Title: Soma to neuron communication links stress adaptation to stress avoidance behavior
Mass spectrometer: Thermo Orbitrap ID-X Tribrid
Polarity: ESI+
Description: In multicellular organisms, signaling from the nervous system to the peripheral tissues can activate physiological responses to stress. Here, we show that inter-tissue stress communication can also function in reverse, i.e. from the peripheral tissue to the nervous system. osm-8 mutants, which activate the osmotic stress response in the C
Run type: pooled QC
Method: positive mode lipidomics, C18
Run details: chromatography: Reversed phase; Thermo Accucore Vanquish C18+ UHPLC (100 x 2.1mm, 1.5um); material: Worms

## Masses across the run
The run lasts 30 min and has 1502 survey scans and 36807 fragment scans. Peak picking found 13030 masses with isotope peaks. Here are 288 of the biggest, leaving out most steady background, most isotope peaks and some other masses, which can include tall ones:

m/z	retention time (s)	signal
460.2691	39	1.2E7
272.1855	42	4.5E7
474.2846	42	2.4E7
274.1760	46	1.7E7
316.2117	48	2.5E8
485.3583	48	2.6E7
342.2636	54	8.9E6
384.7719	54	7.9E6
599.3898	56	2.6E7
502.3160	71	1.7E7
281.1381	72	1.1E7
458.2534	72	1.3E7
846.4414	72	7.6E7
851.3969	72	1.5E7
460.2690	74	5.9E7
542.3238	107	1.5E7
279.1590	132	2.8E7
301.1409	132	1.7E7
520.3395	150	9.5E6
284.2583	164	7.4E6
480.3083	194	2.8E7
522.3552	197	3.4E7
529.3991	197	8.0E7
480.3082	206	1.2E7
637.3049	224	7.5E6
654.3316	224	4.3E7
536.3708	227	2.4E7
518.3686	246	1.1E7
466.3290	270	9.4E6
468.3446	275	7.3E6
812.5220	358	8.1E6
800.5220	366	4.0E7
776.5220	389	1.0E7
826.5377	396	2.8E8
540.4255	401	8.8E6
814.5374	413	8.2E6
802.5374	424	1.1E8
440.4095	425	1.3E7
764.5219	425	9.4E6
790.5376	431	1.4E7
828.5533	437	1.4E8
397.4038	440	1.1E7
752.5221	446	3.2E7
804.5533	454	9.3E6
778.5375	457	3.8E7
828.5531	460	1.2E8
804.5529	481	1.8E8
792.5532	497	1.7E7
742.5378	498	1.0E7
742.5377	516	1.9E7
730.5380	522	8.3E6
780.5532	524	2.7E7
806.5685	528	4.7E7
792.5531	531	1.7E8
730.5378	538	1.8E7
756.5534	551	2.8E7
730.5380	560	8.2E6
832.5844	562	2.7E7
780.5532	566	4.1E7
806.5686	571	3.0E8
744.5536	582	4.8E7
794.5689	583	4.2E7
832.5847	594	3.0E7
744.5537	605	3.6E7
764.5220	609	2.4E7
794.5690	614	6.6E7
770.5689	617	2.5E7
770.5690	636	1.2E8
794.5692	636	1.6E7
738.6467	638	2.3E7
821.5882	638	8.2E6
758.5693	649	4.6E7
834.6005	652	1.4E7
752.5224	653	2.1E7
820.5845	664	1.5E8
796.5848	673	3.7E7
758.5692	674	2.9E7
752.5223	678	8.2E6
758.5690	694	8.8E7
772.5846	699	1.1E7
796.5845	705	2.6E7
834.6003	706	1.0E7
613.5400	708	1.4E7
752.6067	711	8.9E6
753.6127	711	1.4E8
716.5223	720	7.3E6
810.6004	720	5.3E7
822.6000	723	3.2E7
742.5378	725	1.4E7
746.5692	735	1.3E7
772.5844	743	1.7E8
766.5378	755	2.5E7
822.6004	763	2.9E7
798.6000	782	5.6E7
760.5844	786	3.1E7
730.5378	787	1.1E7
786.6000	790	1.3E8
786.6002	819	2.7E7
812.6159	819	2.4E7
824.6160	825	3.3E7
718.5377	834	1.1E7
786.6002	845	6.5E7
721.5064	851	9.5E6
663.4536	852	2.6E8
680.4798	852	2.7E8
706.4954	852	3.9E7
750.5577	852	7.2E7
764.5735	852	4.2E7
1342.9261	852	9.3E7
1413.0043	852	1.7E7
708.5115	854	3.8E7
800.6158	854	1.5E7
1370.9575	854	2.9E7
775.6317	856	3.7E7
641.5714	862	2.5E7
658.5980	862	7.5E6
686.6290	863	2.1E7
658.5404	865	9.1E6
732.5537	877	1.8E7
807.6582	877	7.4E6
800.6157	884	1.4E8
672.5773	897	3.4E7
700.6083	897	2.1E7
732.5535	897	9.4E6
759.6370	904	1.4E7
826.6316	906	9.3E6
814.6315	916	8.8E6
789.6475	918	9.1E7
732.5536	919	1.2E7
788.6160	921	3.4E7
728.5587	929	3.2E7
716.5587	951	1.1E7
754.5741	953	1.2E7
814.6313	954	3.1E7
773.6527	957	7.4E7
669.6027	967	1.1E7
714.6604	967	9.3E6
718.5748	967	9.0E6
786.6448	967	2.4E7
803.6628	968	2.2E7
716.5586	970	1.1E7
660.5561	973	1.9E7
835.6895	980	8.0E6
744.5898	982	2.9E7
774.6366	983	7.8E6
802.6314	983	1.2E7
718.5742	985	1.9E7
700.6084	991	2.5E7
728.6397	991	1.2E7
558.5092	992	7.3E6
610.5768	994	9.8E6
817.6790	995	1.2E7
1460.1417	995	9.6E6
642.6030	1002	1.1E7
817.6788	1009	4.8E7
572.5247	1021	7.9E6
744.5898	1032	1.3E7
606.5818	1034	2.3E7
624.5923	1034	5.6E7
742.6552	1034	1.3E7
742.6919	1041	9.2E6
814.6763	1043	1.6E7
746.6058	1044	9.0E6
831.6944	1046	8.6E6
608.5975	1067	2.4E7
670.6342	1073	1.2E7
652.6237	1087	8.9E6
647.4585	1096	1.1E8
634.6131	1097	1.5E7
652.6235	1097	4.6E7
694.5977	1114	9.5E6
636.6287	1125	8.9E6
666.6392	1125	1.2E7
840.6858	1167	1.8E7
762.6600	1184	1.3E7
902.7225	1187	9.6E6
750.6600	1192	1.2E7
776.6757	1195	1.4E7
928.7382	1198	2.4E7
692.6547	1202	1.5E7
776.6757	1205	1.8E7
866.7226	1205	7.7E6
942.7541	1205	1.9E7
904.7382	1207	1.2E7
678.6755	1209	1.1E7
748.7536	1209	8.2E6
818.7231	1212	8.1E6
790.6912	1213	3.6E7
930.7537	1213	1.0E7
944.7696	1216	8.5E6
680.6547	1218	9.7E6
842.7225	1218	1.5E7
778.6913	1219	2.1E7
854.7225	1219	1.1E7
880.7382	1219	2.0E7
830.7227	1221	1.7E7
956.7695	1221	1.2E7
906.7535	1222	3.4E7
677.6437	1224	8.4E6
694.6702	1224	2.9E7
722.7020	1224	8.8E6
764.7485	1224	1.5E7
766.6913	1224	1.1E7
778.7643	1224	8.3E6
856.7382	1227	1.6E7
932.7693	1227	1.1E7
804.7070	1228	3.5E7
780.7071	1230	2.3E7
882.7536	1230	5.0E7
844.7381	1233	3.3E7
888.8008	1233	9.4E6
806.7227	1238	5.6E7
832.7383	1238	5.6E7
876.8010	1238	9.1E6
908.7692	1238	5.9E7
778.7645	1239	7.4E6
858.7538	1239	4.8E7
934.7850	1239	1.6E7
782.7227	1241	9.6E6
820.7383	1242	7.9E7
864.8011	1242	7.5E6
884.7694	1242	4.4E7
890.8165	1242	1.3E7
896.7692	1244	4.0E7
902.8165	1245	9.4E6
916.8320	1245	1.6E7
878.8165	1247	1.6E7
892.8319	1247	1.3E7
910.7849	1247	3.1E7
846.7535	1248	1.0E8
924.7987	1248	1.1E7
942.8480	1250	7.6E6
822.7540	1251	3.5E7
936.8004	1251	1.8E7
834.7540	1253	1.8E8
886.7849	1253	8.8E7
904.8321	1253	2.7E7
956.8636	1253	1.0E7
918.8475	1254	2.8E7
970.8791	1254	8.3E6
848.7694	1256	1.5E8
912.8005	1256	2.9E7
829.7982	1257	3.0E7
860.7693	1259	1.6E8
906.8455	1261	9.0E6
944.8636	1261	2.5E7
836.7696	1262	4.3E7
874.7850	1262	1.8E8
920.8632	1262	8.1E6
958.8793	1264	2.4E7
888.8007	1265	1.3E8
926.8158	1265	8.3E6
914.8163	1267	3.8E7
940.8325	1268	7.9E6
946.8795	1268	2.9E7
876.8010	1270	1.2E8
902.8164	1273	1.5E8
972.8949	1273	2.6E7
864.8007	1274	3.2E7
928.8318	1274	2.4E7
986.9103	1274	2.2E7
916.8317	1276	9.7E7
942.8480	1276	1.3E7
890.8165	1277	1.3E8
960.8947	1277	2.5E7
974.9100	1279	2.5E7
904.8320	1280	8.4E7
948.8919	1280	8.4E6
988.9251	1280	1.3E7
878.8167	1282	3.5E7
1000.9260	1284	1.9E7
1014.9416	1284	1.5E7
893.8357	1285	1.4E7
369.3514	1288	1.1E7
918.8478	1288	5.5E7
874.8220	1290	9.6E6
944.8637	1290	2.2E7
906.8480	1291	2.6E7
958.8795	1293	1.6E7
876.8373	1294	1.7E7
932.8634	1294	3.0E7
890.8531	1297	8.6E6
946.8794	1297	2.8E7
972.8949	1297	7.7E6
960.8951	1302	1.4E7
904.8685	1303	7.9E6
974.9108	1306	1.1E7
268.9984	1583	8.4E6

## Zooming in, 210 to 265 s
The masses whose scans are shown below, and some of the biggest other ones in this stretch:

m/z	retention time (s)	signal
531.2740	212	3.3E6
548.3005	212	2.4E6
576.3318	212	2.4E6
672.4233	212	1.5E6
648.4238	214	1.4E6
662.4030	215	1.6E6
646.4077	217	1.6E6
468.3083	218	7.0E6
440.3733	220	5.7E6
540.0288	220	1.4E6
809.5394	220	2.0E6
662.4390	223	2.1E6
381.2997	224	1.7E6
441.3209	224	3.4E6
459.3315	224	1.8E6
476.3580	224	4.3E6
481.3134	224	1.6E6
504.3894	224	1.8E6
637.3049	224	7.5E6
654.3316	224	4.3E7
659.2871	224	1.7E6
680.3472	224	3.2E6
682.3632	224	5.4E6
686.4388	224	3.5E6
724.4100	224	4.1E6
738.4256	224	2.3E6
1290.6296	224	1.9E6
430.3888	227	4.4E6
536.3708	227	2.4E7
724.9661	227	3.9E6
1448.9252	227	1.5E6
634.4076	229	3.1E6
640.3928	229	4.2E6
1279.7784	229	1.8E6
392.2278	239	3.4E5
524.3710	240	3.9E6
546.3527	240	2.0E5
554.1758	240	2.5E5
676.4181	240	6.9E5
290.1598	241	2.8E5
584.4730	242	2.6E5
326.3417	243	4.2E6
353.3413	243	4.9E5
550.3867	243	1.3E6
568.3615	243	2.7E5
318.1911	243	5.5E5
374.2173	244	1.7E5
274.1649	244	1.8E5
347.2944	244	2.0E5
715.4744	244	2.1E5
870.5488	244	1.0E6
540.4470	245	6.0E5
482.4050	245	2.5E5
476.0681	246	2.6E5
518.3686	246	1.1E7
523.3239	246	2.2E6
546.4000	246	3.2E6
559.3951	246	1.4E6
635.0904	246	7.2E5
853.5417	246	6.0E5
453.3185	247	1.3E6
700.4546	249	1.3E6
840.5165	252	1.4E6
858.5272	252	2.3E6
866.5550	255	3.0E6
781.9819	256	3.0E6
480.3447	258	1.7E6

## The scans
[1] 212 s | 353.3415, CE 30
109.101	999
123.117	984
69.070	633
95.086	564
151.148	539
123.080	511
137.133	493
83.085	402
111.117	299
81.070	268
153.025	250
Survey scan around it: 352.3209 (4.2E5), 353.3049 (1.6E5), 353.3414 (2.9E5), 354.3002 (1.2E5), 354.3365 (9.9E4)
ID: Ion formula C23H45O2+; adduct and structure open. (p = 0.99).
Annotated peaks:
69.070 C5H9+
81.070 C6H9+
83.085 C6H11+
95.086 C7H11+
109.101 C8H13+
111.117 C8H15+
123.080 C8H11O+
123.117 C9H15+
137.133 C10H17+
151.148 C11H19+

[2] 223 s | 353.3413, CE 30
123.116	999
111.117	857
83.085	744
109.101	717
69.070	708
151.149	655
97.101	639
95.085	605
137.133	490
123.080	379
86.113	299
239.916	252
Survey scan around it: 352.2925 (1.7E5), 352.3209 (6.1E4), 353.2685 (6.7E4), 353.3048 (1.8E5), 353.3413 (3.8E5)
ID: Ion C23H45O2+, likely [M+H]+ of C23H44O2; structure open. (p = 0.74).
Annotated peaks:
69.070 C5H9+
83.085 C6H11+
95.085 C7H11+
97.101 C7H13+
109.101 C8H13+
111.117 C8H15+
123.080 C8H11O+
123.116 C9H15+
137.133 C10H17+

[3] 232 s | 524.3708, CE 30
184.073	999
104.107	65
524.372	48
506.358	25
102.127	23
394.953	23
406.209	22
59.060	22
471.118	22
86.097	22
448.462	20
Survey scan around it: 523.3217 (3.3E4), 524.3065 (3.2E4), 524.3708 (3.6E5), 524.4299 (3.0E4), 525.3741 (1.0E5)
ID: LPC 18:0, C26H54NO7P, [M+H]+; lysophosphatidylcholine by its class-specific fragments.
Annotated peaks:
104.107 C5H14NO+
184.073 C5H15NO4P+
524.372 precursor

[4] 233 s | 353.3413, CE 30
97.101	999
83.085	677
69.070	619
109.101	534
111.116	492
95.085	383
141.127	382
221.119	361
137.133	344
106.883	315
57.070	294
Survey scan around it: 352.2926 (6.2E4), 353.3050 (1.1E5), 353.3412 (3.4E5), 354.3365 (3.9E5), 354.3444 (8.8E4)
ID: Ion formula C23H45O2+; adduct and structure open. (p = 0.98).
Annotated peaks:
57.070 C4H9+
69.070 C5H9+
83.085 C6H11+
95.085 C7H11+
97.101 C7H13+
109.101 C8H13+
111.116 C8H15+
137.133 C10H17+
141.127 C9H17O+

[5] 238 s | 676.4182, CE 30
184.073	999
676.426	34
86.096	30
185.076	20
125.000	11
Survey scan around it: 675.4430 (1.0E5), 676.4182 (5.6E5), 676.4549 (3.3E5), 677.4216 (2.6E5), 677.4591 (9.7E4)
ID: Likely the lipid PC 26:3;O2 (C34H62NO10P, [M+H]+). (p = 0.87).
Annotated peaks:
184.073 C5H15NO4P+

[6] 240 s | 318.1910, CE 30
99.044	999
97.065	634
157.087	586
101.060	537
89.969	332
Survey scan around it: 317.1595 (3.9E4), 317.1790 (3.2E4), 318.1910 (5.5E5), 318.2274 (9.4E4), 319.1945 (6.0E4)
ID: Ion formula C15H28NO6+; adduct and structure open. A better scan would help confirm this. (p = 0.93).
Annotated peaks:
97.065 C6H9O+
99.044 C5H7O2+
101.060 C5H9O2+
157.087 C8H13O3+

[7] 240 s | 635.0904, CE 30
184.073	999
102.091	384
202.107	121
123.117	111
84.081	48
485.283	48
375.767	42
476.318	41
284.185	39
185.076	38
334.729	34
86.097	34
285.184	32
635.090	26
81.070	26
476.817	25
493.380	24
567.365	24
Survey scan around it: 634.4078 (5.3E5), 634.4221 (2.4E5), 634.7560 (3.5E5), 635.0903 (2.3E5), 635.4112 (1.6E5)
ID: Low-mass fragments fit 123.117 C9H15+, 102.091 C5H12NO+. The spectrum may be mixed.

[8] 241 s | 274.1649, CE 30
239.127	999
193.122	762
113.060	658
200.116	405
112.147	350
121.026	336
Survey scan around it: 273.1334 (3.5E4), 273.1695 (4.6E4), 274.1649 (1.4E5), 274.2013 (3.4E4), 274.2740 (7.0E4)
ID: Ion C13H24NO5+, likely [M+NH4]+ of C13H20O5; structure open. (p = 0.88).
Annotated peaks:
113.060 C6H9O2+
193.122 C12H17O2+
239.127 C13H19O4+ (H2O + NH3 lost)

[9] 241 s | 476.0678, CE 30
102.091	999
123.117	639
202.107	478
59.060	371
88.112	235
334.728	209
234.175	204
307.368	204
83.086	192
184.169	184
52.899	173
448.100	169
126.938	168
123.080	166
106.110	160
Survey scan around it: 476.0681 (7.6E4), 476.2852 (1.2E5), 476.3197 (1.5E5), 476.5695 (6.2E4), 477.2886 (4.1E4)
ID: Low-mass fragments fit 123.117 C9H15+, 123.080 C8H11O+, 102.091 C5H12NO+, 88.112 C5H14N+, 83.086 C6H11+, 59.060 C2H7N2+. The spectrum may be mixed.

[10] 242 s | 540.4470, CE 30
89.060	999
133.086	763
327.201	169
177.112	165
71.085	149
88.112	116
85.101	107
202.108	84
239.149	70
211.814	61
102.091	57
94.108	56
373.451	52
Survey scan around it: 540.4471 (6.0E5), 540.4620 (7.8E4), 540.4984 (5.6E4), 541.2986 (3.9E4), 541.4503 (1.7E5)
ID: [M+NH4]+ of C28H58O8; a weak lead is CCCCCCCCCCCCCCOCCOCCOCCOCCOCCOCCOCCO or something close to it. (p = 0.58). Class: Organooxygen compounds.
Annotated peaks:
71.085 C5H11+
85.101 C6H13+
239.149 C10H23O6+
327.201 C14H31O8+

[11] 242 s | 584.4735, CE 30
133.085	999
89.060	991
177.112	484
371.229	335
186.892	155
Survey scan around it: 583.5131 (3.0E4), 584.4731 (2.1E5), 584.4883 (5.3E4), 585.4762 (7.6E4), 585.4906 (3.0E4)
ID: [M+NH4]+ of C30H62O9; a weak lead is CCCCCCCCCCCCCCOCCOCCOCCOCCOCCOCCOCCOCCO or something close to it. (p = 0.60). Class: Organooxygen compounds.
Annotated peaks:
89.060 C4H9O2+
133.085 C6H13O3+
177.112 C8H17O4+

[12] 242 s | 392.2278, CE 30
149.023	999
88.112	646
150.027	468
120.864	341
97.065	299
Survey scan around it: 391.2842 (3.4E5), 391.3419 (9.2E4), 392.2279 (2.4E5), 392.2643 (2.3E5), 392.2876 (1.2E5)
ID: Best ion formula, uncertain: C18H34NO8+. A better scan would help confirm this. (p = 0.73) The spectrum may be mixed.
Annotated peaks:
88.112 C5H14N+
97.065 C6H9O+
149.023 C8H5O3+

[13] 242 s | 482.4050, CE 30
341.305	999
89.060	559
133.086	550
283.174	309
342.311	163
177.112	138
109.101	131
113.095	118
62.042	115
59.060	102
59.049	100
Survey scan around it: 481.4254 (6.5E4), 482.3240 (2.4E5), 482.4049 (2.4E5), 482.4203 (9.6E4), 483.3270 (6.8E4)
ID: Ion C25H56NO7+, likely [M+NH4]+ of C25H52O7; structure open. (p = 0.80) The spectrum may be mixed.
Annotated peaks:
59.049 C3H7O+
109.101 C8H13+
113.095 C7H13O+
283.174 C12H27O7+

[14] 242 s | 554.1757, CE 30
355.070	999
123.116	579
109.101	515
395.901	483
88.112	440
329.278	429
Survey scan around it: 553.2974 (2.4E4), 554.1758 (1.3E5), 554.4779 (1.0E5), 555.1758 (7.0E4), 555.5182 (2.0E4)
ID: Reads as siloxane background ion. A better scan would help confirm this. (p = 0.93) The spectrum may be mixed.

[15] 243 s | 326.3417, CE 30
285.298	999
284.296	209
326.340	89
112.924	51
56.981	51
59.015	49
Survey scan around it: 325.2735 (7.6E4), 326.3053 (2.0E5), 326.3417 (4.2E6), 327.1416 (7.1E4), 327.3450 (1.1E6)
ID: Best ion formula, uncertain: C21H44NO+. Some main peaks are unassigned, so the spectrum may be mixed.

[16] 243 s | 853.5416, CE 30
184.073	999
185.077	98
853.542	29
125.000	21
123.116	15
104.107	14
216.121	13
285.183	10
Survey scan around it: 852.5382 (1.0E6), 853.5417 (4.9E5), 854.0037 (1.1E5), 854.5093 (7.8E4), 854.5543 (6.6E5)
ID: Best ion formula, uncertain: C46H79NO11P+. (p = 0.79) Class: Glycerophospholipids. The selected precursor is its M+1 isotope peak.

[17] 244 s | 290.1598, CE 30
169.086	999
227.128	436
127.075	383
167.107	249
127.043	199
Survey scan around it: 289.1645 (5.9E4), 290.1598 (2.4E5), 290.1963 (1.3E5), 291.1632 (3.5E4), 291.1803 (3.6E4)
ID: Best ion formula, uncertain: C13H24NO6+. (p = 0.54).
Annotated peaks:
127.075 C7H11O2+
167.107 C10H15O2+
169.086 C9H13O3+
227.128 C12H19O4+ (CH5NO2 lost)
Chance of each structure for C13H23NO6 [M+H]+:
diethyl 2-[(2S)-4-methyl-1-nitropentan-2-yl]propanedioate, CCOC(=O)C(C(=O)OCC)C(CC(C)C)C[N+](=O)[O-], p=0.18
other, p=0.82

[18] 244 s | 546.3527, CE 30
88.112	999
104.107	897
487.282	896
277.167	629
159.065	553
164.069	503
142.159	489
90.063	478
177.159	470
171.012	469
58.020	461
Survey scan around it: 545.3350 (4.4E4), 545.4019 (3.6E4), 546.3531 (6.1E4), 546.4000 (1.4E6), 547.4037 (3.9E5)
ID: This mass peaks at the same time as that of scan 3, and together they fit one molecule, C26H54NO7P, as [M+H]+ there and [M+Na]+ here. Tentatively the lipid LPC 18:0 or its isomer PC O-18:0 (C26H54NO7P, [M+Na]+). (p = 0.52) The spectrum may be mixed.
Annotated peaks:
88.112 C5H14N+
104.107 C5H14NO+
142.159 C9H20N+
159.065 C7H11O4+
164.069 C9H10NO2+
277.167 C16H23NO3+•

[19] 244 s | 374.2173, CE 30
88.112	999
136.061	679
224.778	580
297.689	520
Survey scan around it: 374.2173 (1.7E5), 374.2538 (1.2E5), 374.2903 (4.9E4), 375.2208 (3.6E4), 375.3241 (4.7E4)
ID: Best ion formula, uncertain: C18H32NO7+. Another ion of the same compound would help confirm this. The spectrum may be mixed.

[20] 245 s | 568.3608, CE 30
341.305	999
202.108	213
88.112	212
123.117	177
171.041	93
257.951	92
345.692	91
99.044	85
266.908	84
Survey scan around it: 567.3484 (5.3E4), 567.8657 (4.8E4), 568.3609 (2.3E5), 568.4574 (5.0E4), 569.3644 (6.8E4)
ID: Low-mass fragments fit 123.117 C9H15+, 99.044 C5H7O2+, 88.112 C5H14N+.

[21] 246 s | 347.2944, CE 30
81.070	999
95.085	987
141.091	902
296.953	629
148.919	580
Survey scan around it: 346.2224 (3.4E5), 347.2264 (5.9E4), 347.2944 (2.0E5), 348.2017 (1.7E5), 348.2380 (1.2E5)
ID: Best ion formula, uncertain: C23H39O2+. (p = 0.52).
Annotated peaks:
81.070 C6H9+
95.085 C7H11+
141.091 C8H13O2+
Chance of each structure for C23H38O2 [M+H]+:
CC(CC(=O)O)C1CCC2C3CCC4CCCCC4(C)C3CCC12C, p=0.18
CC(=O)OCCC1CCC2C3CCC4CCCCC4(C)C3CCC12C, p=0.04
other, p=0.78

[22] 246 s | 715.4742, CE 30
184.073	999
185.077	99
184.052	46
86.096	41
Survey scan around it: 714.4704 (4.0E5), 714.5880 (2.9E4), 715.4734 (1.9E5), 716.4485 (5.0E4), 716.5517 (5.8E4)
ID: Best ion formula, uncertain: C38H69NO9P+. The selected precursor is its M+1 isotope peak. (p = 0.75)

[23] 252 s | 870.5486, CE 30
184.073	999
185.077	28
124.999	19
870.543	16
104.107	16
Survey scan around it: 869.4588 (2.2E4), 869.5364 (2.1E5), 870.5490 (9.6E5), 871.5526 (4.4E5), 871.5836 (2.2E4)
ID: Best ion formula, uncertain: C46H81NO12P+. (p = 0.82).
Annotated peaks:
184.073 C5H15NO4P+
870.543 precursor
Chance of each structure for C46H81NO12P [M+H]+:
CCCCCC(O)C=CC1C(=O)CC(O)C1CCCCCCC(=O)OCC(COP(=O)(O)OCC[N+](C)(C)C)OC(=O)CCCCCCCCc1oc(CCC)c(C)c1C, p=0.06
CCCCCC(O)C=CC1C(=O)CC(O)C1CCCCCCC(=O)OC(COC(=O)CCCCCCCCc1oc(CCC)c(C)c1C)COP(=O)(O)OCC[N+](C)(C)C, p=0.06
other, p=0.88

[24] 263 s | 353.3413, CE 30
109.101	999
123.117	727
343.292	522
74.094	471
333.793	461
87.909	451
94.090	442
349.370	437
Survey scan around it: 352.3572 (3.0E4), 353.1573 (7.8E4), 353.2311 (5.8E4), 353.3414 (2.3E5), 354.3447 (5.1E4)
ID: Ion formula C23H45O2+; adduct and structure open. A better scan would help confirm this. Some main peaks are unassigned, so the spectrum may be mixed. The spectrum may be mixed.

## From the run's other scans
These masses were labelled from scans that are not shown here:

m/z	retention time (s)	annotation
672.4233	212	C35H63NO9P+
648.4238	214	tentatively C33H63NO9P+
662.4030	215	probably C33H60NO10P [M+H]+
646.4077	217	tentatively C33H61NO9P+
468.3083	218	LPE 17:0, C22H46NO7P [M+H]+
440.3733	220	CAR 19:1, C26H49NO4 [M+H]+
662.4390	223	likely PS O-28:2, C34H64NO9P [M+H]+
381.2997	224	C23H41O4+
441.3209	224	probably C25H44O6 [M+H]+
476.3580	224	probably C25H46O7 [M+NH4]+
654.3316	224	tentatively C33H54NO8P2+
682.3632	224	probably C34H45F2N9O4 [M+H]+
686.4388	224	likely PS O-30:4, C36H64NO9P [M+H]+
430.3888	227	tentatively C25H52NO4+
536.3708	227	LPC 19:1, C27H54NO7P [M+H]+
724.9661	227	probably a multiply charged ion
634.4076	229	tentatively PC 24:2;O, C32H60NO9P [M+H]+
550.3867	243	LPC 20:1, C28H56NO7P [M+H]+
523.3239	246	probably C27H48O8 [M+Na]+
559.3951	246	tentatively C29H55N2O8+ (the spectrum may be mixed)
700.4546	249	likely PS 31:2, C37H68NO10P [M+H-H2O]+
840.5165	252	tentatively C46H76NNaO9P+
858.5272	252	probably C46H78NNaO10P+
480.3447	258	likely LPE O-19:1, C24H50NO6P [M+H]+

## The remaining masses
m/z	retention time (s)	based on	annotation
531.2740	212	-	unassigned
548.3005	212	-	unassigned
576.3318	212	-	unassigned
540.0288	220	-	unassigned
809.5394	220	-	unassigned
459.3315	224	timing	probably [M+H]+ of the molecule that gives 476.3580 (C25H46O7)
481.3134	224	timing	probably [M+Na]+ of the molecule that gives 476.3580 (C25H46O7)
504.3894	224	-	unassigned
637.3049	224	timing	probably [M+H]+ of the molecule that gives 654.3316 (tentatively C33H50O8P2)
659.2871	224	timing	probably [M+Na]+ of the molecule that gives 654.3316 (tentatively C33H50O8P2)
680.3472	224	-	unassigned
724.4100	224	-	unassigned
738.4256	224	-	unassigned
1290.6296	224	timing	probably [2M+NH4]+ of the molecule that gives 654.3316 (tentatively C33H50O8P2)
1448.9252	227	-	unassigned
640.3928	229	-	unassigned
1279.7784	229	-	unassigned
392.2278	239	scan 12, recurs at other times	tentatively C18H34NO8+ (the spectrum may be mixed) (perhaps background, or a peak's tail)
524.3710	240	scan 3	LPC 18:0, C26H54NO7P [M+H]+
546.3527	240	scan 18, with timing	probably [M+Na]+ of the molecule that gives 524.3710 (LPC 18:0)
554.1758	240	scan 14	probably a siloxane background ion
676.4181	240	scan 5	likely PC 26:3;O2, C34H62NO10P [M+H]+
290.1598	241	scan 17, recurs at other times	tentatively C13H24NO6+ (perhaps background, or a peak's tail)
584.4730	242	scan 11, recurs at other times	tentatively CCCCCCCCCCCCCCOCCOCCOCCOCCOCCOCCOCCOCCO or an isomer, C30H62O9 [M+NH4]+, usually a lab contaminant (perhaps background, or a peak's tail)
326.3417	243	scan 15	tentatively C21H44NO+ (the spectrum may be mixed)
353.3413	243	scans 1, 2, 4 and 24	probably C23H44O2 [M+H]+
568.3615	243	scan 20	unassigned
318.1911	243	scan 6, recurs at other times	probably C15H28NO6+ (perhaps background, or a peak's tail)
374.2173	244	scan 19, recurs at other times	tentatively C18H32NO7+ (the spectrum may be mixed) (perhaps background, or a peak's tail)
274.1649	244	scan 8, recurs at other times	probably C13H20O5 [M+NH4]+ (perhaps background, or a peak's tail)
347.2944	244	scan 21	tentatively C23H39O2+
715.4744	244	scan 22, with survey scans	probably an isotope peak of 714.4716
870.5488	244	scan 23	tentatively C46H81NO12P+
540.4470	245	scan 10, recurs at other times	tentatively CCCCCCCCCCCCCCOCCOCCOCCOCCOCCOCCOCCO or an isomer, C28H58O8 [M+NH4]+, usually a lab contaminant (perhaps background, or a peak's tail)
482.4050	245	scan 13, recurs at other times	probably C25H52O7 [M+NH4]+ (the spectrum may be mixed) (perhaps background, or a peak's tail)
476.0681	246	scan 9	unassigned
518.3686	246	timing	probably [M+NH4]+ of the molecule that gives 523.3239 (C27H48O8)
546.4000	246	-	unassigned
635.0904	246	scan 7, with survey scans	probably an isotope peak of 634.4219
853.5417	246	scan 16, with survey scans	probably an isotope peak of 852.5381
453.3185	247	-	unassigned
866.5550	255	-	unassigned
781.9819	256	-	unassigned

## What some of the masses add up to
- At 224 s, 3 masses probably come from one molecule, C25H46O7: 476.3580 [M+NH4]+, 459.3315 [M+H]+ and 481.3134 [M+Na]+.
- At 224 s, 4 masses probably come from one molecule, C33H50O8P2: 654.3316 [M+NH4]+, 637.3049 [M+H]+, 659.2871 [M+Na]+ and 1290.6296 [2M+NH4]+.
- At 240 s, 2 masses probably come from one molecule, LPC 18:0 (C26H54NO7P): 524.3710 [M+H]+ and 546.3527 [M+Na]+.
- At 246 s, 2 masses probably come from one molecule, C27H48O8: 523.3239 [M+Na]+ and 518.3686 [M+NH4]+.